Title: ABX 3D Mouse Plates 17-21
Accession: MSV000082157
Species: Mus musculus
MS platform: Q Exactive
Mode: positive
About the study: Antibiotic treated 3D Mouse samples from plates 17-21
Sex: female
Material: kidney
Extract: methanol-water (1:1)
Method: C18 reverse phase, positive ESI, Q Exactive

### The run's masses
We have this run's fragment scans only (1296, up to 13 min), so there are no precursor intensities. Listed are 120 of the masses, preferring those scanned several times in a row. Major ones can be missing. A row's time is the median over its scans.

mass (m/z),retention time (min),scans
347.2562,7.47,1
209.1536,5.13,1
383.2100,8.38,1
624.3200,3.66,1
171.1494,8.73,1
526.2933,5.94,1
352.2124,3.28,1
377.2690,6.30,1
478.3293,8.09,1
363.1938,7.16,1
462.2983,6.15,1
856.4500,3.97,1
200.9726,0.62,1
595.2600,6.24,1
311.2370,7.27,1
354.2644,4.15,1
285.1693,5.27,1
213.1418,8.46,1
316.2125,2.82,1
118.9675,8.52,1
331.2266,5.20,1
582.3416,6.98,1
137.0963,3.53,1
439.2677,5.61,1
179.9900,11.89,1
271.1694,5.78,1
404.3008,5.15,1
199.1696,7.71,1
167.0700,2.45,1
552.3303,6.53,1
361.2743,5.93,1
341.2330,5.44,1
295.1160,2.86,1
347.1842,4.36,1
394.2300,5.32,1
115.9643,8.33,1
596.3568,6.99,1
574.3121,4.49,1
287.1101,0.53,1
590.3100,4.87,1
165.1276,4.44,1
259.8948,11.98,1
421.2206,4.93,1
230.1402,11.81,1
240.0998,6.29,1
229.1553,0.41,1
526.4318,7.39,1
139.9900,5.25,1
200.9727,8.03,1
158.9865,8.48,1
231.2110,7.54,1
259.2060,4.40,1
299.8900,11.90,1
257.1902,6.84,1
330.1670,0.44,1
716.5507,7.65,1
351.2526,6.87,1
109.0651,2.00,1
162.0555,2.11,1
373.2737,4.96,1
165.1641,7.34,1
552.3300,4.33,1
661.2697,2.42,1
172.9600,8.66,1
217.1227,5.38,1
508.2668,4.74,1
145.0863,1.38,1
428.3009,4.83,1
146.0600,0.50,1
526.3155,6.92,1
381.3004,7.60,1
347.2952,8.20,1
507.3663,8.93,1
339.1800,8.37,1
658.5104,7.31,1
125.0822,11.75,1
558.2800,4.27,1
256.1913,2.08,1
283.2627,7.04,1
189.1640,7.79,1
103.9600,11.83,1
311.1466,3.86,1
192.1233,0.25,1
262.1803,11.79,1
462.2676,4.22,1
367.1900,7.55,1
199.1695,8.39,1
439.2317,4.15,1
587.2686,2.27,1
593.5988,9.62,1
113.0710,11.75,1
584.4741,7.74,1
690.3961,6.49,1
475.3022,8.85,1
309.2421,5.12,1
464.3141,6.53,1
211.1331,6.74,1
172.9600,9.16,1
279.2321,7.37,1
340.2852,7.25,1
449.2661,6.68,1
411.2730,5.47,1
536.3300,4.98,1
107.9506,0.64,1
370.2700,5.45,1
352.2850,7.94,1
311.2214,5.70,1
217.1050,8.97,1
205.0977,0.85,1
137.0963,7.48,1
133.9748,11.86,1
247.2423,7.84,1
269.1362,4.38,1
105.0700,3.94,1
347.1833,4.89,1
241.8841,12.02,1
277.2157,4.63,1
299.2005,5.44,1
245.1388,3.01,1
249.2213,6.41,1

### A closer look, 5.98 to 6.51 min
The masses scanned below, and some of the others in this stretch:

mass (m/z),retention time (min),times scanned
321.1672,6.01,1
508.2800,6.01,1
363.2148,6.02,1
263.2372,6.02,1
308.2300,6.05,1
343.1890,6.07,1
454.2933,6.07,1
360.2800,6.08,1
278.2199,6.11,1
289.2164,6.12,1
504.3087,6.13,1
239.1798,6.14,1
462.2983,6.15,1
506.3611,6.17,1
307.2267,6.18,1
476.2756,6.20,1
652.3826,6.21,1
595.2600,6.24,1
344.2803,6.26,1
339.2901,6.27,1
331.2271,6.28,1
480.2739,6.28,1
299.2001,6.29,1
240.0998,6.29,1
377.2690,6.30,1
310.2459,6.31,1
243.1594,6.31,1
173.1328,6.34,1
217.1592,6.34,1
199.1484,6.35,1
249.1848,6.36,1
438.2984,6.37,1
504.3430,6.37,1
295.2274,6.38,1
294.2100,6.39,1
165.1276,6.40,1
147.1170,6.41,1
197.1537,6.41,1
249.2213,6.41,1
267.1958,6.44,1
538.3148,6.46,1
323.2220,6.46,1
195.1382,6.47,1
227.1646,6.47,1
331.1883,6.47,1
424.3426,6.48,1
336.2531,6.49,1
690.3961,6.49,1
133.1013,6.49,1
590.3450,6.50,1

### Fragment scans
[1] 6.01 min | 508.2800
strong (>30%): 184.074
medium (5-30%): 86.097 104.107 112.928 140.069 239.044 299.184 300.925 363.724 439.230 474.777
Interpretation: Small ions: 104.107 C5H14NO+, 86.097 C5H12N+. Commonly read as 104.107 (choline), though other structures fit. Tentative formulas, best first: C25H44NNaO6P+, score 0.15.

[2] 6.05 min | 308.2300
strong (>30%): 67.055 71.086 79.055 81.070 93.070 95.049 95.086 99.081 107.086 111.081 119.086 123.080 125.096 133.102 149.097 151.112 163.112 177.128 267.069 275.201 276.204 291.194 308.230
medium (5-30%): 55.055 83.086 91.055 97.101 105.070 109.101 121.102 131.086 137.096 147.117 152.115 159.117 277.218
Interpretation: Best ion formula, uncertain: C19H31O3+. What was isolated is the M+1 isotope of that ion. (p = 0.83)

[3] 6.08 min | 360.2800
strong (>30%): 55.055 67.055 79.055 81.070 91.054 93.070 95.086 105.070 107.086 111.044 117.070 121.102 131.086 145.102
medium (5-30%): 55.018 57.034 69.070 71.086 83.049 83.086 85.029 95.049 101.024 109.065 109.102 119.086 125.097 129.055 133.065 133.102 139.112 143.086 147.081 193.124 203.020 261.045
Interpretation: Small ions: 145.102 C11H13+, 143.086 C11H11+, 139.112 C9H15O+, 133.102 C10H13+, 131.086 C10H11+, 129.055 C6H9O3+, 121.102 C9H13+, 119.086 C9H11+, 117.070 C9H9+, 111.044 C6H7O2+, 109.102 C8H13+, 109.065 C7H9O+, 107.086 C8H11+, 105.070 C8H9+, 101.024 C4H5O3+, 95.086 C7H11+, 95.049 C6H7O+, 93.070 C7H9+, 91.054 C7H7+, 85.029 C4H5O2+, 83.086 C6H11+, 83.049 C5H7O+, 81.070 C6H9+, 79.055 C6H7+, 71.086 C5H11+, 69.070 C5H9+, 67.055 C5H7+, 57.034 C3H5O+, 55.018 C3H3O+. Commonly read as 91.054 (benzyl or tropylium), though other structures fit.

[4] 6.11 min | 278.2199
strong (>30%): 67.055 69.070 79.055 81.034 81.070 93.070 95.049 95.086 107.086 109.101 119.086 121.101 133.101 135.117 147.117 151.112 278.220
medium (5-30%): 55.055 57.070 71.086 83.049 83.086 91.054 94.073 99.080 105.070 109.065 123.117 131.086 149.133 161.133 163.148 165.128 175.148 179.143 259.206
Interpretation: Tentatively the lipid FA 18:3;O (C18H30O3, [M+H-H2O]+). What was isolated is the M+1 isotope of that ion. (p = 0.66)

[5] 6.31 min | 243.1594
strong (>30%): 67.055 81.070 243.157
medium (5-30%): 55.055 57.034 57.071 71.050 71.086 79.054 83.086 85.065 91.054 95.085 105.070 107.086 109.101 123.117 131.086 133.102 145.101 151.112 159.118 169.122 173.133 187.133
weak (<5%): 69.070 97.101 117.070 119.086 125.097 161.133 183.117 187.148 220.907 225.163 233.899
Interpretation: Tentative formulas, best first: C13H23O4+, score 0.89. The first would be C13H22O4 as [M+H]+. If C13H23O4+: fragment formulas: 187.133 C10H19O3+, 169.122 C10H17O2+, 159.118 C12H15+, 151.112 C10H15O+, 145.101 C11H13+, 133.102 C10H13+, 131.086 C10H11+, 123.117 C9H15+, 109.101 C8H13+, 107.086 C8H11+, 105.070 C8H9+, 95.085 C7H11+, 91.054 C7H7+, 85.065 C5H9O+, 83.086 C6H11+, 81.070 C6H9+, 79.054 C6H7+, 71.086 C5H11+, 71.050 C4H7O+, 67.055 C5H7+, 57.071 C4H9+, 57.034 C3H5O+, 55.055 C4H7+.

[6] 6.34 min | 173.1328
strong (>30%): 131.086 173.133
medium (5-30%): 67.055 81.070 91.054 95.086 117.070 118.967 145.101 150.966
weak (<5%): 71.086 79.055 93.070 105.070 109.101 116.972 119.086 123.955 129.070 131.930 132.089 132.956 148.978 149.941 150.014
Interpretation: The ion is C13H17+. Possibly formed in the source. (p = 0.98).
Peak assignments:
67.055 C5H7+
79.055 C6H7+
81.070 C6H9+
91.054 C7H7+
93.070 C7H9+
95.086 C7H11+
105.070 C8H9+
117.070 C9H9+
119.086 C9H11+
131.086 C10H11+
145.101 C11H13+
173.133 C13H17+ precursor

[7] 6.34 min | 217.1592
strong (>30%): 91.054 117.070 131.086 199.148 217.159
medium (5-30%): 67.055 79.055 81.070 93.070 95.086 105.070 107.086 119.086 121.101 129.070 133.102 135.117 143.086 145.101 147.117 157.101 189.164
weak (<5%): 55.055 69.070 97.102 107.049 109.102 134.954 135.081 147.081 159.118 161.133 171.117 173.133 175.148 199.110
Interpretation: The ion is C15H21O+. (p = 1.00).
Peak assignments:
55.055 C4H7+
67.055 C5H7+
69.070 C5H9+
79.055 C6H7+
81.070 C6H9+
91.054 C7H7+
93.070 C7H9+
95.086 C7H11+
97.102 C7H13+
105.070 C8H9+
107.049 C7H7O+
107.086 C8H11+
109.102 C8H13+
117.070 C9H9+
119.086 C9H11+
121.101 C9H13+
129.070 C10H9+
131.086 C10H11+
133.102 C10H13+
135.081 C9H11O+
135.117 C10H15+
143.086 C11H11+
145.101 C11H13+
147.081 C10H11O+
147.117 C11H15+
157.101 C12H13+
159.118 C12H15+
161.133 C12H17+
171.117 C13H15+
173.133 C13H17+
175.148 C13H19+
189.164 C14H21+
199.148 C15H19+
217.159 C15H21O+ precursor

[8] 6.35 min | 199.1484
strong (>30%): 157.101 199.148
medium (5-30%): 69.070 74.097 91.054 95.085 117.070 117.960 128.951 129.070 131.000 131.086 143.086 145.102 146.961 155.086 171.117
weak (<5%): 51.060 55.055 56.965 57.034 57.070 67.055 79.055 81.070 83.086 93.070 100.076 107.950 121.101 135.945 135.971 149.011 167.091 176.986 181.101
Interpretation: The ion is C15H19+. (p = 1.00).
Peak assignments:
55.055 C4H7+
67.055 C5H7+
69.070 C5H9+
79.055 C6H7+
81.070 C6H9+
83.086 C6H11+
91.054 C7H7+
93.070 C7H9+
95.085 C7H11+
117.070 C9H9+
121.101 C9H13+
129.070 C10H9+
131.086 C10H11+
143.086 C11H11+
145.102 C11H13+
155.086 C12H11+
157.101 C12H13+
171.117 C13H15+
199.148 C15H19+ precursor

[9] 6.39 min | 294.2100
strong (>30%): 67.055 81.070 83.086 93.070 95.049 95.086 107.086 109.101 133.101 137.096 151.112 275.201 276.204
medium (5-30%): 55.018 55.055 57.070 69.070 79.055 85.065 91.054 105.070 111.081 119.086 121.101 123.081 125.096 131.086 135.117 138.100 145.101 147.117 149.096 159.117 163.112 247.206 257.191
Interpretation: Small ions: 93.070 C7H9+, 91.054 C7H7+, 85.065 C5H9O+, 83.086 C6H11+, 81.070 C6H9+, 79.055 C6H7+, 69.070 C5H9+, 67.055 C5H7+, 57.070 C4H9+, 55.055 C4H7+, 55.018 C3H3O+. Commonly read as 91.054 (benzyl or tropylium), though other structures fit.

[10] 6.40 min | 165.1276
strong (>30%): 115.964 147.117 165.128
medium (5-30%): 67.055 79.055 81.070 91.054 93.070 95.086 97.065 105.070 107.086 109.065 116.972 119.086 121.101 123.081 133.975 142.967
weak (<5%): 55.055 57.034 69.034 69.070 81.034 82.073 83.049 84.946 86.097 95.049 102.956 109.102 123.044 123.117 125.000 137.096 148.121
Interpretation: The ion is C11H17O+. (p = 1.00).
Peak assignments:
55.055 C4H7+
57.034 C3H5O+
67.055 C5H7+
69.034 C4H5O+
69.070 C5H9+
79.055 C6H7+
81.034 C5H5O+
81.070 C6H9+
83.049 C5H7O+
91.054 C7H7+
93.070 C7H9+
95.049 C6H7O+
95.086 C7H11+
97.065 C6H9O+
105.070 C8H9+
107.086 C8H11+
109.065 C7H9O+
109.102 C8H13+
119.086 C9H11+
121.101 C9H13+
123.081 C8H11O+
123.117 C9H15+
137.096 C9H13O+
147.117 C11H15+
165.128 C11H17O+ precursor

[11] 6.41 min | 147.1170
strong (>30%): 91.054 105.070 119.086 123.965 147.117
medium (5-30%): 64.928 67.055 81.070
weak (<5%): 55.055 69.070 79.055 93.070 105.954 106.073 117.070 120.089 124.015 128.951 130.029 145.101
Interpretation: The ion is C11H15+. (p = 1.00).
Peak assignments:
55.055 C4H7+
67.055 C5H7+
69.070 C5H9+
79.055 C6H7+
81.070 C6H9+
91.054 C7H7+
93.070 C7H9+
105.070 C8H9+
119.086 C9H11+
147.117 C11H15+ precursor

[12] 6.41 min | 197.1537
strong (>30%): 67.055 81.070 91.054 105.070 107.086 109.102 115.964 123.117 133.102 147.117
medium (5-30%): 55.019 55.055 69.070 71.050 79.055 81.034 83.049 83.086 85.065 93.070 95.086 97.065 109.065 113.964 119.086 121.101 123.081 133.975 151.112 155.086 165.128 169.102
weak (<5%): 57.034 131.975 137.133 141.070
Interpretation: The ion is C12H21O2+. (p = 0.98).
Peak assignments:
55.019 C3H3O+
55.055 C4H7+
57.034 C3H5O+
67.055 C5H7+
69.070 C5H9+
71.050 C4H7O+
79.055 C6H7+
81.034 C5H5O+
81.070 C6H9+
83.049 C5H7O+
83.086 C6H11+
85.065 C5H9O+
91.054 C7H7+
93.070 C7H9+
95.086 C7H11+
97.065 C6H9O+
105.070 C8H9+
107.086 C8H11+
109.065 C7H9O+
109.102 C8H13+
119.086 C9H11+
121.101 C9H13+
123.081 C8H11O+
123.117 C9H15+
133.102 C10H13+
147.117 C11H15+
151.112 C10H15O+
165.128 C11H17O+

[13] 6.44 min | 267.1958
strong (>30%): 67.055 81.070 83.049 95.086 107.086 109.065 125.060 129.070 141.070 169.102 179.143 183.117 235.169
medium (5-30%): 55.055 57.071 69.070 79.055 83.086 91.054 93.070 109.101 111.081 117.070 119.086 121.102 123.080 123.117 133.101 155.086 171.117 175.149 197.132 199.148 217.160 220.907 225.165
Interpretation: The ion is C16H27O3+. (p = 0.98).
Peak assignments:
55.055 C4H7+
57.071 C4H9+
67.055 C5H7+
69.070 C5H9+
79.055 C6H7+
81.070 C6H9+
83.049 C5H7O+
83.086 C6H11+
91.054 C7H7+
93.070 C7H9+
95.086 C7H11+
107.086 C8H11+
109.065 C7H9O+
109.101 C8H13+
111.081 C7H11O+
117.070 C9H9+
119.086 C9H11+
121.102 C9H13+
123.080 C8H11O+
123.117 C9H15+
125.060 C7H9O2+
129.070 C10H9+
133.101 C10H13+
141.070 C11H9+
169.102 C13H13+
171.117 C13H15+
175.149 C13H19+
179.143 C12H19O+
183.117 C14H15+
197.132 C15H17+
199.148 C15H19+
217.160 C15H21O+
235.169 C15H23O2+

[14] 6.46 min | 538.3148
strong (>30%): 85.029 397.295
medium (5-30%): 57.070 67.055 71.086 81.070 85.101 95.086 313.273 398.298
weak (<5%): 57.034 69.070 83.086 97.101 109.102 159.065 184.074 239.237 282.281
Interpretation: The ion is C25H49NO9P+. (p = 0.95). Likely class: Glycerophospholipids.
Peak assignments:
57.070 C4H9+
67.055 C5H7+
71.086 C5H11+
81.070 C6H9+
85.029 C4H5O2+
85.101 C6H13+
95.086 C7H11+
397.295 C23H41O5+

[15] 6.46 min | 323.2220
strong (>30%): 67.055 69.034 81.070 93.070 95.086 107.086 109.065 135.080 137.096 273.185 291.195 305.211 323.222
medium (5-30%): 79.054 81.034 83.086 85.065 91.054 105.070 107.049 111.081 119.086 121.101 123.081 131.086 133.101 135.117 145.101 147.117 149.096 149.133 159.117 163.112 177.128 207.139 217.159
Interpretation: The ion is C19H31O4+. (p = 1.00).
Peak assignments:
67.055 C5H7+
69.034 C4H5O+
79.054 C6H7+
81.034 C5H5O+
81.070 C6H9+
83.086 C6H11+
85.065 C5H9O+
91.054 C7H7+
93.070 C7H9+
95.086 C7H11+
105.070 C8H9+
107.049 C7H7O+
107.086 C8H11+
109.065 C7H9O+
111.081 C7H11O+
119.086 C9H11+
121.101 C9H13+
123.081 C8H11O+
131.086 C10H11+
133.101 C10H13+
135.080 C9H11O+
135.117 C10H15+
137.096 C9H13O+
145.101 C11H13+
147.117 C11H15+
149.096 C10H13O+
149.133 C11H17+
159.117 C12H15+
163.112 C11H15O+
177.128 C12H17O+
207.139 C13H19O2+
217.159 C15H21O+
273.185 C18H25O2+
291.195 C18H27O3+
305.211 C19H29O3+
323.222 C19H31O4+ precursor

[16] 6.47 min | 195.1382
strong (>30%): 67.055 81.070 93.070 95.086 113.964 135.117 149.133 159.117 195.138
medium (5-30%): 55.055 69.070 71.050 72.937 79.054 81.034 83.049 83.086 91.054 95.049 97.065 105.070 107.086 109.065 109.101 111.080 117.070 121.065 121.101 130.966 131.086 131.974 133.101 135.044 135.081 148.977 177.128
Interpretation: The ion is C12H19O2+. (p = 1.00).
Peak assignments:
55.055 C4H7+
67.055 C5H7+
69.070 C5H9+
71.050 C4H7O+
79.054 C6H7+
81.034 C5H5O+
81.070 C6H9+
83.049 C5H7O+
83.086 C6H11+
91.054 C7H7+
93.070 C7H9+
95.049 C6H7O+
95.086 C7H11+
97.065 C6H9O+
105.070 C8H9+
107.086 C8H11+
109.065 C7H9O+
109.101 C8H13+
111.080 C7H11O+
117.070 C9H9+
121.065 C8H9O+
121.101 C9H13+
131.086 C10H11+
133.101 C10H13+
135.081 C9H11O+
135.117 C10H15+
149.133 C11H17+
159.117 C12H15+
177.128 C12H17O+
195.138 C12H19O2+ precursor

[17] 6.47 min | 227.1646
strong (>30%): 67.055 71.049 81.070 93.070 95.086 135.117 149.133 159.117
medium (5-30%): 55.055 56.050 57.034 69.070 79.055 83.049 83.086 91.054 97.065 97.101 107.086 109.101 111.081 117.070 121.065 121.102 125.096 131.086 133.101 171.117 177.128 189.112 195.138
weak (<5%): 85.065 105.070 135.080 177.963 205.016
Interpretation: C13H23O3+; most likely C13H22O3 as [M+H]+. No structure assigned. (p = 0.77). Likely class: Fatty Acyls.
Peak assignments:
55.055 C4H7+
57.034 C3H5O+
67.055 C5H7+
69.070 C5H9+
71.049 C4H7O+
79.055 C6H7+
81.070 C6H9+
83.049 C5H7O+
83.086 C6H11+
85.065 C5H9O+
91.054 C7H7+
93.070 C7H9+
95.086 C7H11+
97.065 C6H9O+
97.101 C7H13+
105.070 C8H9+
107.086 C8H11+
109.101 C8H13+
111.081 C7H11O+
117.070 C9H9+
121.065 C8H9O+
121.102 C9H13+
125.096 C8H13O+
131.086 C10H11+
133.101 C10H13+
135.117 C10H15+
149.133 C11H17+
159.117 C12H15+
177.128 C12H17O+
195.138 C12H19O2+

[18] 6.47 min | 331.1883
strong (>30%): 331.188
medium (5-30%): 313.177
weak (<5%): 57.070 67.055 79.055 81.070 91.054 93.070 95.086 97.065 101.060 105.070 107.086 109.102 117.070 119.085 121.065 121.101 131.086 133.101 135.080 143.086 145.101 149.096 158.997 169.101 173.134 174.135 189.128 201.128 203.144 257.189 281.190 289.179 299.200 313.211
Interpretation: Best ion formula, uncertain: C18H28NaO4+. (p = 0.71).
Peak assignments:
57.070 C4H9+
67.055 C5H7+
79.055 C6H7+
81.070 C6H9+
91.054 C7H7+
93.070 C7H9+
95.086 C7H11+
97.065 C6H9O+
101.060 C5H9O2+
105.070 C8H9+
107.086 C8H11+
109.102 C8H13+
117.070 C9H9+
119.085 C9H11+
121.065 C8H9O+
121.101 C9H13+
131.086 C10H11+
133.101 C10H13+
135.080 C9H11O+
143.086 C11H11+
145.101 C11H13+
149.096 C10H13O+
169.101 C13H13+
173.134 C13H17+
189.128 C13H17O+
201.128 C14H17O+
203.144 C14H19O+
257.189 C18H25O+
289.179 C16H26NaO3+
313.177 C18H26NaO3+
331.188 C18H28NaO4+ precursor

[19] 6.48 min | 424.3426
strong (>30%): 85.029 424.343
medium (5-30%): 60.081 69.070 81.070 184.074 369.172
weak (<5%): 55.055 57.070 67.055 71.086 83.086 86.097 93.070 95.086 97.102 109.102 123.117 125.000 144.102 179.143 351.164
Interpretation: The ion is C25H46NO4+. (p = 1.00). Likely class: Fatty Acyls.
Peak assignments:
60.081 C3H10N+
69.070 C5H9+
81.070 C6H9+
85.029 C4H5O2+
424.343 C25H46NO4+ precursor

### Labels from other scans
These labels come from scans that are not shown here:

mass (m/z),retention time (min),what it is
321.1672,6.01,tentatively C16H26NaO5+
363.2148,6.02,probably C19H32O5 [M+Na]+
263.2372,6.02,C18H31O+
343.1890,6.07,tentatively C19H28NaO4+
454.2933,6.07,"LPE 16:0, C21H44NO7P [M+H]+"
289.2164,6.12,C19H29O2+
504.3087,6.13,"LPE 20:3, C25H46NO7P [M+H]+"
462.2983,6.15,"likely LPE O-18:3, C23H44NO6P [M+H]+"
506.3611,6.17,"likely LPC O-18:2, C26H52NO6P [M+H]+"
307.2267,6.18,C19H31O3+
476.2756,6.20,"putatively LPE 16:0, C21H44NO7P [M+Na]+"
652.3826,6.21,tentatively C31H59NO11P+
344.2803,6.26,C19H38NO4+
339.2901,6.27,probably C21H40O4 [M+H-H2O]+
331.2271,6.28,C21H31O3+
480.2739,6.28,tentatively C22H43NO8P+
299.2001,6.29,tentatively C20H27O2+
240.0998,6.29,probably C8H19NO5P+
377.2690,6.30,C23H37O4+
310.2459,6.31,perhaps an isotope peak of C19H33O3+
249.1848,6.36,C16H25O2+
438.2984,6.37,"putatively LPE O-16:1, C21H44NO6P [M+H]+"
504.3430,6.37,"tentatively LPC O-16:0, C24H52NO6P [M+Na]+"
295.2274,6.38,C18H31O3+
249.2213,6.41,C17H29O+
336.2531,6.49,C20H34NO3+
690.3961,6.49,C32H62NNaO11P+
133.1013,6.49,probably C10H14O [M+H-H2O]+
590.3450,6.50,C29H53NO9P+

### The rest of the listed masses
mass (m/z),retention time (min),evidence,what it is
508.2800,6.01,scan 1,unknown
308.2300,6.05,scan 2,perhaps an isotope peak of C19H31O3+
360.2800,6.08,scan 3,unknown
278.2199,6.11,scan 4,perhaps an isotope peak of C18H29O2+
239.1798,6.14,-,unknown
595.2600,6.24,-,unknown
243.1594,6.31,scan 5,unknown
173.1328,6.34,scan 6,C13H17+
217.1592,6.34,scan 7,C15H21O+
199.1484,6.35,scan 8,C15H19+
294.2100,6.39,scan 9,unknown
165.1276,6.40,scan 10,C11H17O+
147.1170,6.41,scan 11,C11H15+
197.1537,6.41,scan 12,C12H21O2+
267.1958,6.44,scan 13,C16H27O3+
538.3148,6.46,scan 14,C25H49NO9P+
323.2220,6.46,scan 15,C19H31O4+
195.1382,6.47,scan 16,C12H19O2+
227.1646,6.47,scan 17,probably C13H22O3 [M+H]+
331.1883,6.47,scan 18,tentatively C18H28NaO4+
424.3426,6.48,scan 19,C25H46NO4+